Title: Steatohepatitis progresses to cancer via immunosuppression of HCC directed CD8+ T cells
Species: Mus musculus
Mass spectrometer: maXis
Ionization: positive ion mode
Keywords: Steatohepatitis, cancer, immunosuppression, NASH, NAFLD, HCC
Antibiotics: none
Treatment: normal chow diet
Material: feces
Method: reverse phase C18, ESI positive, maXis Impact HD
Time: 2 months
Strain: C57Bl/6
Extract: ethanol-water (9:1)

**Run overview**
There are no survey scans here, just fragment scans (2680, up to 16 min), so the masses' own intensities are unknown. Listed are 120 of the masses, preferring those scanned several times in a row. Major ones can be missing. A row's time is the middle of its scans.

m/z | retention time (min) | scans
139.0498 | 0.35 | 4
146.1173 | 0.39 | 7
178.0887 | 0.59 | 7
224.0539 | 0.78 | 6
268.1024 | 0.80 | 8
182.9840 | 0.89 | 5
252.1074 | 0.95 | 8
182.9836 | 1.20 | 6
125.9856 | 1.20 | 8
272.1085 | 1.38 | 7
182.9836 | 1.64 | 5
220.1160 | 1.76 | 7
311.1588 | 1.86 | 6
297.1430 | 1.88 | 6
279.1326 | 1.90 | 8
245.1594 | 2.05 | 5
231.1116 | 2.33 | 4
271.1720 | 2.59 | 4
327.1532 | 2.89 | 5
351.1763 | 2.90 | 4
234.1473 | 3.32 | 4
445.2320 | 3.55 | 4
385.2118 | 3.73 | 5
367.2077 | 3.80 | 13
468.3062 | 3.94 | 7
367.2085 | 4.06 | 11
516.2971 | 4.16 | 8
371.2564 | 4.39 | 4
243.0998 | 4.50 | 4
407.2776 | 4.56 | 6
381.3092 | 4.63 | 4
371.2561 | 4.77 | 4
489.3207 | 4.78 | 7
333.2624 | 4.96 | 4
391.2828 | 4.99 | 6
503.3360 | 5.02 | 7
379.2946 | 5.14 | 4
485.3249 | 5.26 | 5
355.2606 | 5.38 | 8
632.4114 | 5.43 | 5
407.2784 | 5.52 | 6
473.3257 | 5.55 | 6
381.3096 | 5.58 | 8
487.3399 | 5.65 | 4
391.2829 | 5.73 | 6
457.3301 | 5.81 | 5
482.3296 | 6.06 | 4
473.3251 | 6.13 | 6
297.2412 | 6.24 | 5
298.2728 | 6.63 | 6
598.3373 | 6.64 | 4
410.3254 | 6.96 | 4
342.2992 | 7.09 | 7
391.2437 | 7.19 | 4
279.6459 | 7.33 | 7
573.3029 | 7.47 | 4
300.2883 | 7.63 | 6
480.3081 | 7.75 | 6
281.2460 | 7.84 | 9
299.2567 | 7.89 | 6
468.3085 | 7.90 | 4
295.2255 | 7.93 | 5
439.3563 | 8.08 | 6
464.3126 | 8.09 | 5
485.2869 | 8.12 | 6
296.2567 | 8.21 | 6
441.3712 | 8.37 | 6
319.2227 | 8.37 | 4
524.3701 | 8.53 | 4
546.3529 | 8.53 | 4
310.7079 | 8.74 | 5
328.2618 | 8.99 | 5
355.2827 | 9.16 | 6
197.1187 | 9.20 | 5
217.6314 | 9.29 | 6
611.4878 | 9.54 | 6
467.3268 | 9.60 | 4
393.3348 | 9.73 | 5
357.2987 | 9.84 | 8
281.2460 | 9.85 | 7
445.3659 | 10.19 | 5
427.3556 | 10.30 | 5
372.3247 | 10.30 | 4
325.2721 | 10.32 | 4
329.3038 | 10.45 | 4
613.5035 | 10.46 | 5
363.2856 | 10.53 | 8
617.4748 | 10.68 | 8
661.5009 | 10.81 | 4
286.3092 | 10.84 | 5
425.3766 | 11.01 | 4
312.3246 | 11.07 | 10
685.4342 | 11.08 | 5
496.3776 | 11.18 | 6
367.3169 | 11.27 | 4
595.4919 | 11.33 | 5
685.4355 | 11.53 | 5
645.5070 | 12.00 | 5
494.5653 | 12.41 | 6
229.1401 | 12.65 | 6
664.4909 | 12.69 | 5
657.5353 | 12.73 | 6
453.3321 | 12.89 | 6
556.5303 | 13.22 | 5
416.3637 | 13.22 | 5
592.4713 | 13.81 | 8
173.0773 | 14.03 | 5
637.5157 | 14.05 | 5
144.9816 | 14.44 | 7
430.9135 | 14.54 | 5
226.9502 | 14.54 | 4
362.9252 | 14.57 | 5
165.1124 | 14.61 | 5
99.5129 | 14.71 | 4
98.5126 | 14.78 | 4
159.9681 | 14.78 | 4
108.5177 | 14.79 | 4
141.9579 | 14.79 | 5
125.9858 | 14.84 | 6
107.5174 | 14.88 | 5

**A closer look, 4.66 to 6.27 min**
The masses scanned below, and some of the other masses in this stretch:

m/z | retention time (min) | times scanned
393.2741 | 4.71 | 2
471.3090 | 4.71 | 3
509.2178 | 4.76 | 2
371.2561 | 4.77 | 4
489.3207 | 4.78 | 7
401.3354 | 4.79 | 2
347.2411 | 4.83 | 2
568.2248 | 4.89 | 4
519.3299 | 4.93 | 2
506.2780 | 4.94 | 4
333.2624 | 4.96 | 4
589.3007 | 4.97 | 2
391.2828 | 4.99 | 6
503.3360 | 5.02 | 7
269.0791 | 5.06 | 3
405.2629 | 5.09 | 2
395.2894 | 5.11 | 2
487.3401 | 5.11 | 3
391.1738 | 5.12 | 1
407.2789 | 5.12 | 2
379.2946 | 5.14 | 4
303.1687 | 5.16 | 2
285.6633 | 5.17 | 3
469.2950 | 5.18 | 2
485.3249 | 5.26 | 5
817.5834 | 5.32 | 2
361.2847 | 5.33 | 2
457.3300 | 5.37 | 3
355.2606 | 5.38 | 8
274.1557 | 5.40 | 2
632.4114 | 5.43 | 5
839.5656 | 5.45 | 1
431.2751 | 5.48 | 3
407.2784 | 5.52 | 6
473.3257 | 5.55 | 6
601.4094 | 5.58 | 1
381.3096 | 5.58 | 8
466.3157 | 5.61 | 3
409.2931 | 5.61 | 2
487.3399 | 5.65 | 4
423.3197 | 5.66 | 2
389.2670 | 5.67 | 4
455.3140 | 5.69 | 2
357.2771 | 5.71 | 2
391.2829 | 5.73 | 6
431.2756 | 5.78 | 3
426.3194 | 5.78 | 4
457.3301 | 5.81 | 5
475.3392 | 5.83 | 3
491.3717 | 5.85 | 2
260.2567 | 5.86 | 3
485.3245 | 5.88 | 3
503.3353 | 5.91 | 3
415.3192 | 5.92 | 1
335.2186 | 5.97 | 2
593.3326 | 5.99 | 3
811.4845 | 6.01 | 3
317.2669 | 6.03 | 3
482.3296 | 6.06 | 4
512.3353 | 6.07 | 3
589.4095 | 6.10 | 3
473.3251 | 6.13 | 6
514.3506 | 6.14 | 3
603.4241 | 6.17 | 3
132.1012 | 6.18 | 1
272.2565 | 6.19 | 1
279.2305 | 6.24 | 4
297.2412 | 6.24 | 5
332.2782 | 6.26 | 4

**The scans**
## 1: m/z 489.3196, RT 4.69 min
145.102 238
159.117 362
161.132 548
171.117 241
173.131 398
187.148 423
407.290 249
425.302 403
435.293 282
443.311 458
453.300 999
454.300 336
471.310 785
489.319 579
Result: The ion is C29H45O6+. (p = 1.00).
Fragment ions:
489.319 precursor
471.310 C29H43O5+ (H2O lost)
453.300 C29H41O4+ (2 H2O lost)
443.311 C28H43O4+ (CH2O2 lost)
425.302 C28H41O3+ (CH2O2 + H2O lost)
407.290 C28H39O2+
187.148 C14H19+
173.131 C13H17+
171.117 C13H15+
161.132 C12H17+
159.117 C12H15+
145.102 C11H13+
Possible structures for C29H44O6 [M+H]+ (probability):
CC1(C)CCC2(C(=O)O)CCC3=C(CCC4C3(C)CCC3C4(C)CC(O)C(O)C3(C)C(=O)O)C2C1 0.12
other 0.88

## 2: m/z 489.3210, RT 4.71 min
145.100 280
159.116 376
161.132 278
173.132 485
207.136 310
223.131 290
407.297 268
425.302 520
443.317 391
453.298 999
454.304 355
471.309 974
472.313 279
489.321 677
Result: The ion is C29H45O6+. (p = 1.00).
Fragment ions:
489.321 precursor
471.309 C29H43O5+ (H2O lost)
453.298 C29H41O4+ (2 H2O lost)
443.317 C28H43O4+ (CH2O2 lost)
425.302 C28H41O3+ (CH2O2 + H2O lost)
407.297 C28H39O2+
223.131 C13H19O3+
207.136 C13H19O2+
173.132 C13H17+
161.132 C12H17+
159.116 C12H15+
145.100 C11H13+
Possible structures for C29H44O6 [M+H]+ (probability):
CC1(C)CCC2(C(=O)O)CCC3=C(CCC4C3(C)CCC3C4(C)CC(O)C(O)C3(C)C(=O)O)C2C1 0.12
other 0.88

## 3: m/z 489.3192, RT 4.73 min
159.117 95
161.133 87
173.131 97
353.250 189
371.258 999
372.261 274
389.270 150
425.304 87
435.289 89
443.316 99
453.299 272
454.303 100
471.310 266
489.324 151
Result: The ion is C29H45O6+. (p = 0.98).
Fragment ions:
489.324 precursor
471.310 C29H43O5+ (H2O lost)
453.299 C29H41O4+ (2 H2O lost)
443.316 C28H43O4+ (CH2O2 lost)
435.289 C29H39O3+ (3 H2O lost)
425.304 C28H41O3+ (CH2O2 + H2O lost)
389.270 C24H37O4+
371.258 C24H35O3+
173.131 C13H17+
161.133 C12H17+
159.117 C12H15+

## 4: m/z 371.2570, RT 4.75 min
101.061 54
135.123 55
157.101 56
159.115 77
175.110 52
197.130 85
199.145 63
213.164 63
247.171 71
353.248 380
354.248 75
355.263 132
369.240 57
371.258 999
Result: The ion is C24H35O3+. (p = 0.97).
Fragment ions:
371.258 precursor
353.248 C24H33O2+ (H2O lost)
213.164 C16H21+
199.145 C15H19+
197.130 C15H17+
175.110 C12H15O+
159.115 C12H15+
157.101 C12H13+
101.061 C5H9O2+

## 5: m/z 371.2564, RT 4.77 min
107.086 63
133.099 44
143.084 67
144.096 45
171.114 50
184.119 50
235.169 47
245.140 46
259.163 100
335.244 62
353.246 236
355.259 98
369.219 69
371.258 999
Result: Best ion formula, uncertain: C24H35O3+.

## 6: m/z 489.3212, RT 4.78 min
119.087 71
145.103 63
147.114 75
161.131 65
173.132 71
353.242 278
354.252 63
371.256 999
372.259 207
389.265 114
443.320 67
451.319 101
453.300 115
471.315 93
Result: The ion is C29H45O6+. (p = 0.98).
Fragment ions:
453.300 C29H41O4+ (2 H2O lost)
389.265 C24H37O4+
371.256 C24H35O3+
353.242 C24H33O2+
173.132 C13H17+
161.131 C12H17+
119.087 C9H11+

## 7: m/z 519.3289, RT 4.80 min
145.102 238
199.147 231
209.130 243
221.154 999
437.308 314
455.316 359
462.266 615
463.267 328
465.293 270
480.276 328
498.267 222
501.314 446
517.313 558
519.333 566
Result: Best ion formula, uncertain: C30H47O7+. (p = 0.87).
Fragment ions:
519.333 precursor
501.314 C30H45O6+ (H2O lost)
465.293 C30H41O4+ (3 H2O lost)
463.267 C26H39O7+ (C4H8 lost)
455.316 C29H43O4+ (CH2O2 + H2O lost)
221.154 C14H21O2+
209.130 C16H17+
199.147 C15H19+
145.102 C11H13+

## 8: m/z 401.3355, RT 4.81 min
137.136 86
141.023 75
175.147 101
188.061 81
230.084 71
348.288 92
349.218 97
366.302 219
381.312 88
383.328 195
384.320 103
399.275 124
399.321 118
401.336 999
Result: Best ion formula, uncertain: C22H45N2O4+. This scan alone may not settle the call.

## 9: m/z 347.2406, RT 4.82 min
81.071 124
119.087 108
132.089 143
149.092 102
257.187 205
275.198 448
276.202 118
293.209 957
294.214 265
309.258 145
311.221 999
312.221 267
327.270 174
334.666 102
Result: Ion C18H35O6+, likely [M+H]+ of C18H34O6; structure open. (p = 0.91).
Fragment ions:
311.221 C18H31O4+ (2 H2O lost)
293.209 C18H29O3+ (3 H2O lost)
275.198 C18H27O2+
257.187 C18H25O+
81.071 C6H9+
Possible structures for C18H34O6 [M+H]+ (probability):
Phloionic acid, O=C(O)CCCCCCCC(O)C(O)CCCCCCCC(=O)O 0.46
13-(2,3-dihydroxycyclopentyl)-6,7-dihydroxytridecanoic acid, O=C(O)CCCCC(O)C(O)CCCCCCC1CCC(O)C1O 0.03
other 0.51

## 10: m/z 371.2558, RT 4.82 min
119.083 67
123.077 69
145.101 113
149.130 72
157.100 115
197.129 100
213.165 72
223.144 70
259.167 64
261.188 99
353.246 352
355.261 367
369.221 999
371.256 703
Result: The ion is C24H35O3+. This scan alone may not settle the call.

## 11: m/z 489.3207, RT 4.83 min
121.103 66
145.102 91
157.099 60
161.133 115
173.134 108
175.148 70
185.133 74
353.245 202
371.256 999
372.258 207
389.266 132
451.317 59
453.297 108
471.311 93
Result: The ion is C29H45O6+. (p = 0.98). Class: Steroids and steroid derivatives.
Fragment ions:
471.311 C29H43O5+ (H2O lost)
453.297 C29H41O4+ (2 H2O lost)
389.266 C24H37O4+
371.256 C24H35O3+
353.245 C24H33O2+
185.133 C14H17+
175.148 C13H19+
161.133 C12H17+
157.099 C12H13+
145.102 C11H13+

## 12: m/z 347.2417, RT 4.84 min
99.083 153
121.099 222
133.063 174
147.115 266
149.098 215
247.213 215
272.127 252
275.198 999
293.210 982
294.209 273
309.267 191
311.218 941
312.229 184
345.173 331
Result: Ion C18H35O6+, likely [M+H]+ of C18H34O6; structure open. (p = 0.81).
Fragment ions:
311.218 C18H31O4+ (2 H2O lost)
293.210 C18H29O3+ (3 H2O lost)
275.198 C18H27O2+
147.115 C11H15+
133.063 C9H9O+
121.099 C9H13+
Possible structures for C18H34O6 [M+H]+ (probability):
Phloionic acid, O=C(O)CCCCCCCC(O)C(O)CCCCCCCC(=O)O 0.38
CCCCCC(O)C(O)C1OC1C(O)CCCCCCCC(=O)O 0.07
other 0.55

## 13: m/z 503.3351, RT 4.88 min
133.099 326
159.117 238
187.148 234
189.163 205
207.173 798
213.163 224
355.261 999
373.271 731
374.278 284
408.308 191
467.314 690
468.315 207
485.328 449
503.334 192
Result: Best ion formula, uncertain: C30H47O6+. (p = 0.64).
Fragment ions:
503.334 precursor
485.328 C30H45O5+ (H2O lost)
467.314 C30H43O4+ (2 H2O lost)
373.271 C24H37O3+
355.261 C24H35O2+
213.163 C16H21+
207.173 C14H23O+
189.163 C14H21+
187.148 C14H19+
159.117 C12H15+
133.099 C10H13+
Possible structures for C30H48O7 [M+H-H2O]+ (probability):
CC(CCC(=O)OC1(C)CCOC(=O)C1)C1CCC2C3C(O)CC4CC(O)CCC4(C)C3CC(O)C12C 0.11
other 0.89

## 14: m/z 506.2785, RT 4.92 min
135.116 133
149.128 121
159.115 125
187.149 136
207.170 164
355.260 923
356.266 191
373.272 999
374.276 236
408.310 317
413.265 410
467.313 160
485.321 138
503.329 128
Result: The ion is C24H44NO8S+.

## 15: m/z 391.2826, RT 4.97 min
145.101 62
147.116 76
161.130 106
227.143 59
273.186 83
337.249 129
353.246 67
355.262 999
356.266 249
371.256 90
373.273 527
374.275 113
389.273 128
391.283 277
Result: The ion is C24H39O4+. (p = 1.00).
Fragment ions:
391.283 precursor
373.273 C24H37O3+ (H2O lost)
355.262 C24H35O2+ (2 H2O lost)
337.249 C24H33O+ (3 H2O lost)
273.186 C18H25O2+
161.130 C12H17+
147.116 C11H15+
145.101 C11H13+

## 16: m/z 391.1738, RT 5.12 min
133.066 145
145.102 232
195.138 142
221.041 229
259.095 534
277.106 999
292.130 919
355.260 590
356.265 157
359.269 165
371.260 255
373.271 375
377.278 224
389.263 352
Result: No confident match or formula.

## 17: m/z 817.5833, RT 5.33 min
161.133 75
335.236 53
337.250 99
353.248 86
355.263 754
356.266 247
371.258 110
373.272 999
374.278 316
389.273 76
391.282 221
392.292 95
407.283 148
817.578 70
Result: The ion is C48H81O10+. (p = 1.00). Class: Steroids and steroid derivatives.
Fragment ions:
817.578 precursor
391.282 C24H39O4+
373.272 C24H37O3+
371.258 C24H35O3+
355.263 C24H35O2+
353.248 C24H33O2+
337.250 C24H33O+
335.236 C24H31O+
161.133 C12H17+

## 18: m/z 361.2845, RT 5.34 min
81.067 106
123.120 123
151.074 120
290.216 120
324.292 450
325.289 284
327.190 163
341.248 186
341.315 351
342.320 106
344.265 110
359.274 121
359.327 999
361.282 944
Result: Best ion formula, uncertain: C22H37N2O2+. This scan alone may not settle the call. Some main peaks are unassigned, so the spectrum may be mixed.

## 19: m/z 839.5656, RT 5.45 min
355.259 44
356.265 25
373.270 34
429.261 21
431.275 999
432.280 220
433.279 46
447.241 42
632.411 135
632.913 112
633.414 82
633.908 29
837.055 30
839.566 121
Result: The ion is C48H80NaO10+. (p = 1.00). Class: Steroids and steroid derivatives.
Fragment ions:
839.566 precursor
633.414 C38H58NaO6+

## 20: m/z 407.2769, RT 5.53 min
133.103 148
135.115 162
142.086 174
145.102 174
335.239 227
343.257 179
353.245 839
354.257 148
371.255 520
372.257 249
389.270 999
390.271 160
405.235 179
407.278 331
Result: The ion is C24H39O5+. (p = 0.99).
Fragment ions:
407.278 precursor
389.270 C24H37O4+ (H2O lost)
371.255 C24H35O3+ (2 H2O lost)
353.245 C24H33O2+ (3 H2O lost)
145.102 C11H13+
135.115 C10H15+

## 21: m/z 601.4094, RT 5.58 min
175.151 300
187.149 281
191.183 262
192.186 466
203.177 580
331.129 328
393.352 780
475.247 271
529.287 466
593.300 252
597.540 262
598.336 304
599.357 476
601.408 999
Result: Best ion formula, uncertain: C36H57O7+. This scan alone may not settle the call. Some main peaks are unassigned, so the spectrum may be mixed.

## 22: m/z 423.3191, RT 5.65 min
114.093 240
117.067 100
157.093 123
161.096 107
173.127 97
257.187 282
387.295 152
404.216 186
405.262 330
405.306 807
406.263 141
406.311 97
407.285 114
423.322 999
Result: Neutral losses: H2O to 405.306, 2 H2O to 387.295.

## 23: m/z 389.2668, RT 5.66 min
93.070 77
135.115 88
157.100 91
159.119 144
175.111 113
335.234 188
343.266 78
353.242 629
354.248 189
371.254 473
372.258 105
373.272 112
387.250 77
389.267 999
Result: The ion is C24H37O4+. (p = 0.98). Class: Steroids and steroid derivatives.
Fragment ions:
389.267 precursor
371.254 C24H35O3+ (H2O lost)
353.242 C24H33O2+ (2 H2O lost)
335.234 C24H31O+ (3 H2O lost)
175.111 C12H15O+
157.100 C12H13+
135.115 C10H15+
93.070 C7H9+
Possible structures (probability):
CC(CCC(=O)O)C1CCC2C3C(O)C(O)C4CC(O)CCC4(C)C3CC(O)C12C as [M+H-2H2O]+ 0.07
3,12-Diketocholanic acid, CC(CCC(=O)O)C1CCC2C3CCC4CC(=O)CCC4(C)C3CC(=O)C12C as [M+H]+ 0.06
3,6-Diketocholanic acid, CC(CCC(=O)O)C1CCC2C3CC(=O)C4CC(=O)CCC4(C)C3CCC12C as [M+H]+ 0.04
other 0.83

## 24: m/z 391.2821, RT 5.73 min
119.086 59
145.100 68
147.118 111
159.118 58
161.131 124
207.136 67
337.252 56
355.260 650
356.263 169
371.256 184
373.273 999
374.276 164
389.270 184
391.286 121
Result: The ion is C24H39O4+. (p = 1.00).
Fragment ions:
391.286 precursor
373.273 C24H37O3+ (H2O lost)
355.260 C24H35O2+ (2 H2O lost)
337.252 C24H33O+ (3 H2O lost)
207.136 C13H19O2+
161.131 C12H17+
147.118 C11H15+
145.100 C11H13+
119.086 C9H11+

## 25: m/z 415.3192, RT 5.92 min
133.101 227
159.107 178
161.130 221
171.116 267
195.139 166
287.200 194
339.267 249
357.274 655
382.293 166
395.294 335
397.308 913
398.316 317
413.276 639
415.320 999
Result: The ion is C27H43O3+. (p = 0.93).
Fragment ions:
415.320 precursor
397.308 C27H41O2+ (H2O lost)
357.274 C24H37O2+ (C3H6O lost)
339.267 C24H35O+ (C3H8O2 lost)
287.200 C19H27O2+
195.139 C12H19O2+
171.116 C13H15+
133.101 C10H13+

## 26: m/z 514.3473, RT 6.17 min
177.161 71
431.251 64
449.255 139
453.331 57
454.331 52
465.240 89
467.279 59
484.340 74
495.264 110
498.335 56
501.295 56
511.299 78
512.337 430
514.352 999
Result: Neutral losses: CH2O to 484.340.

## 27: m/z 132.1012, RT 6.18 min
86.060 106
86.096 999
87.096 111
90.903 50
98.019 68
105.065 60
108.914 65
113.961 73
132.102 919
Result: [M+H]+ of C6H13NO2; a weak lead is Leucine, CC(C)CC(N)C(=O)O or something close to it. This scan alone may not settle the call. (p = 0.57).
Fragment ions:
132.102 precursor
86.096 C5H12N+ (CH2O2 lost)
86.060 C4H8NO+ (C2H6O lost)

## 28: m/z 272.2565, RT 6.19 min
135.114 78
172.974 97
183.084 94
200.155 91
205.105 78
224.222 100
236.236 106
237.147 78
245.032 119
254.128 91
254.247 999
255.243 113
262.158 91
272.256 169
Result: Best ion formula, uncertain: C16H34NO2+. (p = 0.79).
Fragment ions:
272.256 precursor
254.247 C16H32NO+ (H2O lost)
236.236 C16H30N+ (2 H2O lost)

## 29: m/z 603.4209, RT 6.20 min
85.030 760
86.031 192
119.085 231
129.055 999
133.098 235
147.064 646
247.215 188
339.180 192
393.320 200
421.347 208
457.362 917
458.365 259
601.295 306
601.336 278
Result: Best ion formula, uncertain: C36H59O7+. (p = 0.60).
Fragment ions:
457.362 C30H49O3+
393.320 C21H45O6+
339.180 C18H27O6+
147.064 C6H11O4+
129.055 C6H9O3+
119.085 C9H11+
Possible structures for C36H58O7 [M+H]+ (probability):
CC1CCC2(C(=O)O)CCC3(C)C(=CCC4C5(C)CCC(OC6OC(C)C(O)C(O)C6O)C(C)(C)C5CCC43C)C2C1C 0.14
CC1OC(OC2CCC3(C)C(CCC4(C)C3CCC3C5C6OC(=O)C5(CCC6(C)C)CCC34C)C2(C)C)C(O)C(O)C1O 0.07
CC1OC(OC2CCC3(C)C(CCC4(C)C3CC=C3C5CC(C)(C)CCC5(C(=O)O)CCC34C)C2(C)C)C(O)C(O)C1O 0.05
other 0.74

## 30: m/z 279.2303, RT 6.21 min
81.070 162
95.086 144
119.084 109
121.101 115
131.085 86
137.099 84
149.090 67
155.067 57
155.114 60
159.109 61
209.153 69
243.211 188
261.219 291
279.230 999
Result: The ion is C18H31O2+. Possibly formed in the source.

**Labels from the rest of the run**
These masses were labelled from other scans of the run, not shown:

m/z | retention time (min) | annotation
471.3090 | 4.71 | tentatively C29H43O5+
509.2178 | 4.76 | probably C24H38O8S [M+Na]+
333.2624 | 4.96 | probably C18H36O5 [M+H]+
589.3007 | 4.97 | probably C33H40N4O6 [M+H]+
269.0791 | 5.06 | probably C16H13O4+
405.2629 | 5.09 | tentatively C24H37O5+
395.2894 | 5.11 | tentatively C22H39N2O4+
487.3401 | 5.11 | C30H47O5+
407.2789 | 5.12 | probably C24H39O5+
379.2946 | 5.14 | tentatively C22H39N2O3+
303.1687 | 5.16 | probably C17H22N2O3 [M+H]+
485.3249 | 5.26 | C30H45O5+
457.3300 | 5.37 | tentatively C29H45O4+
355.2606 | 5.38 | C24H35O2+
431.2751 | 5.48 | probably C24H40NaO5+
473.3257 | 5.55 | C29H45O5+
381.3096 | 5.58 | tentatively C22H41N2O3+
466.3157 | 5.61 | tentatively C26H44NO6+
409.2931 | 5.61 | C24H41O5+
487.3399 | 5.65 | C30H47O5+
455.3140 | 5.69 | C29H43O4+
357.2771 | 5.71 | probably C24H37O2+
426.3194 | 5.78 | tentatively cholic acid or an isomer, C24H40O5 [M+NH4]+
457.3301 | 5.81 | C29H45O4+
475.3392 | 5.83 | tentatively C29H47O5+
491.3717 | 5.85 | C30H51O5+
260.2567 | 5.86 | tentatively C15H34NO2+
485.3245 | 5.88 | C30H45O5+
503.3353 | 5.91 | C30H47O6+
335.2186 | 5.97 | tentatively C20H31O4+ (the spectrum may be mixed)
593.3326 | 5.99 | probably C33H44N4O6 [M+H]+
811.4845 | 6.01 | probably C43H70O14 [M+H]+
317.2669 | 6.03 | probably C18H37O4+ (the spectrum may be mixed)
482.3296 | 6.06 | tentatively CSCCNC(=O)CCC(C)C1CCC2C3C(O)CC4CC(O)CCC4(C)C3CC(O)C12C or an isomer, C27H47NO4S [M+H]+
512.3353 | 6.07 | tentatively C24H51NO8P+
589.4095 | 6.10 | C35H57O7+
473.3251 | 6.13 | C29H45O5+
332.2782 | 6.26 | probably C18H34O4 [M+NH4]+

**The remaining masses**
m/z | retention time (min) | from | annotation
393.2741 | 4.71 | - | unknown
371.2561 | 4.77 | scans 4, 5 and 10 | C24H35O3+
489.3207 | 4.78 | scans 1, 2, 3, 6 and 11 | C29H45O6+
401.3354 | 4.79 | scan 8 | tentatively C22H45N2O4+
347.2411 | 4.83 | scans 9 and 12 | probably C18H34O6 [M+H]+
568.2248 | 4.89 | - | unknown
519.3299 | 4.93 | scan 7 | tentatively C30H47O7+
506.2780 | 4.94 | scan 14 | probably C24H44NO8S+
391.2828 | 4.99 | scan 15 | C24H39O4+
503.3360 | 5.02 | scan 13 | tentatively C30H47O6+
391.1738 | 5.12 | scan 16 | unknown
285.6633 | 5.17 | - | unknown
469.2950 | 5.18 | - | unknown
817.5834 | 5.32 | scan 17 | C48H81O10+
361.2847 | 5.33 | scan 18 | tentatively C22H37N2O2+ (the spectrum may be mixed)
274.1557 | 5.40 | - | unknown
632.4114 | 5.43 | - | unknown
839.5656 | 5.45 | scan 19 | C48H80NaO10+
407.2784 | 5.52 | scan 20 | C24H39O5+
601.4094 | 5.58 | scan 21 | tentatively C36H57O7+ (the spectrum may be mixed)
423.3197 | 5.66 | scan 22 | unknown
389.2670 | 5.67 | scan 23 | C24H37O4+
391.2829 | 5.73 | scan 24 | C24H39O4+
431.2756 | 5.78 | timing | probably [M+Na]+ of the molecule that gives 426.3194 (tentatively cholic acid or an isomer)
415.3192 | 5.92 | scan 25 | C27H43O3+
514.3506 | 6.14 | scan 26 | unknown
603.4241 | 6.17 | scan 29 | tentatively C36H59O7+
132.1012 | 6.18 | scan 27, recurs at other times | tentatively Leucine or an isomer, C6H13NO2 [M+H]+ (perhaps background, or a peak's tail)
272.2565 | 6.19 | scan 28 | tentatively C16H34NO2+
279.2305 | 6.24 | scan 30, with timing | probably [M+H-2H2O]+ of the molecule that gives 332.2782 (C18H34O4)
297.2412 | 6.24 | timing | probably [M+H-H2O]+ of the molecule that gives 332.2782 (C18H34O4)

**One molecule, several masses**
- At 5.78 min, 2 masses probably come from one molecule, tentatively cholic acid or an isomer (C24H40O5): 426.3194 [M+NH4]+ and 431.2756 [M+Na]+.
- At 6.26 min, 3 masses probably come from one molecule, C18H34O4: 332.2782 [M+NH4]+, 297.2412 [M+H-H2O]+ and 279.2305 [M+H-2H2O]+.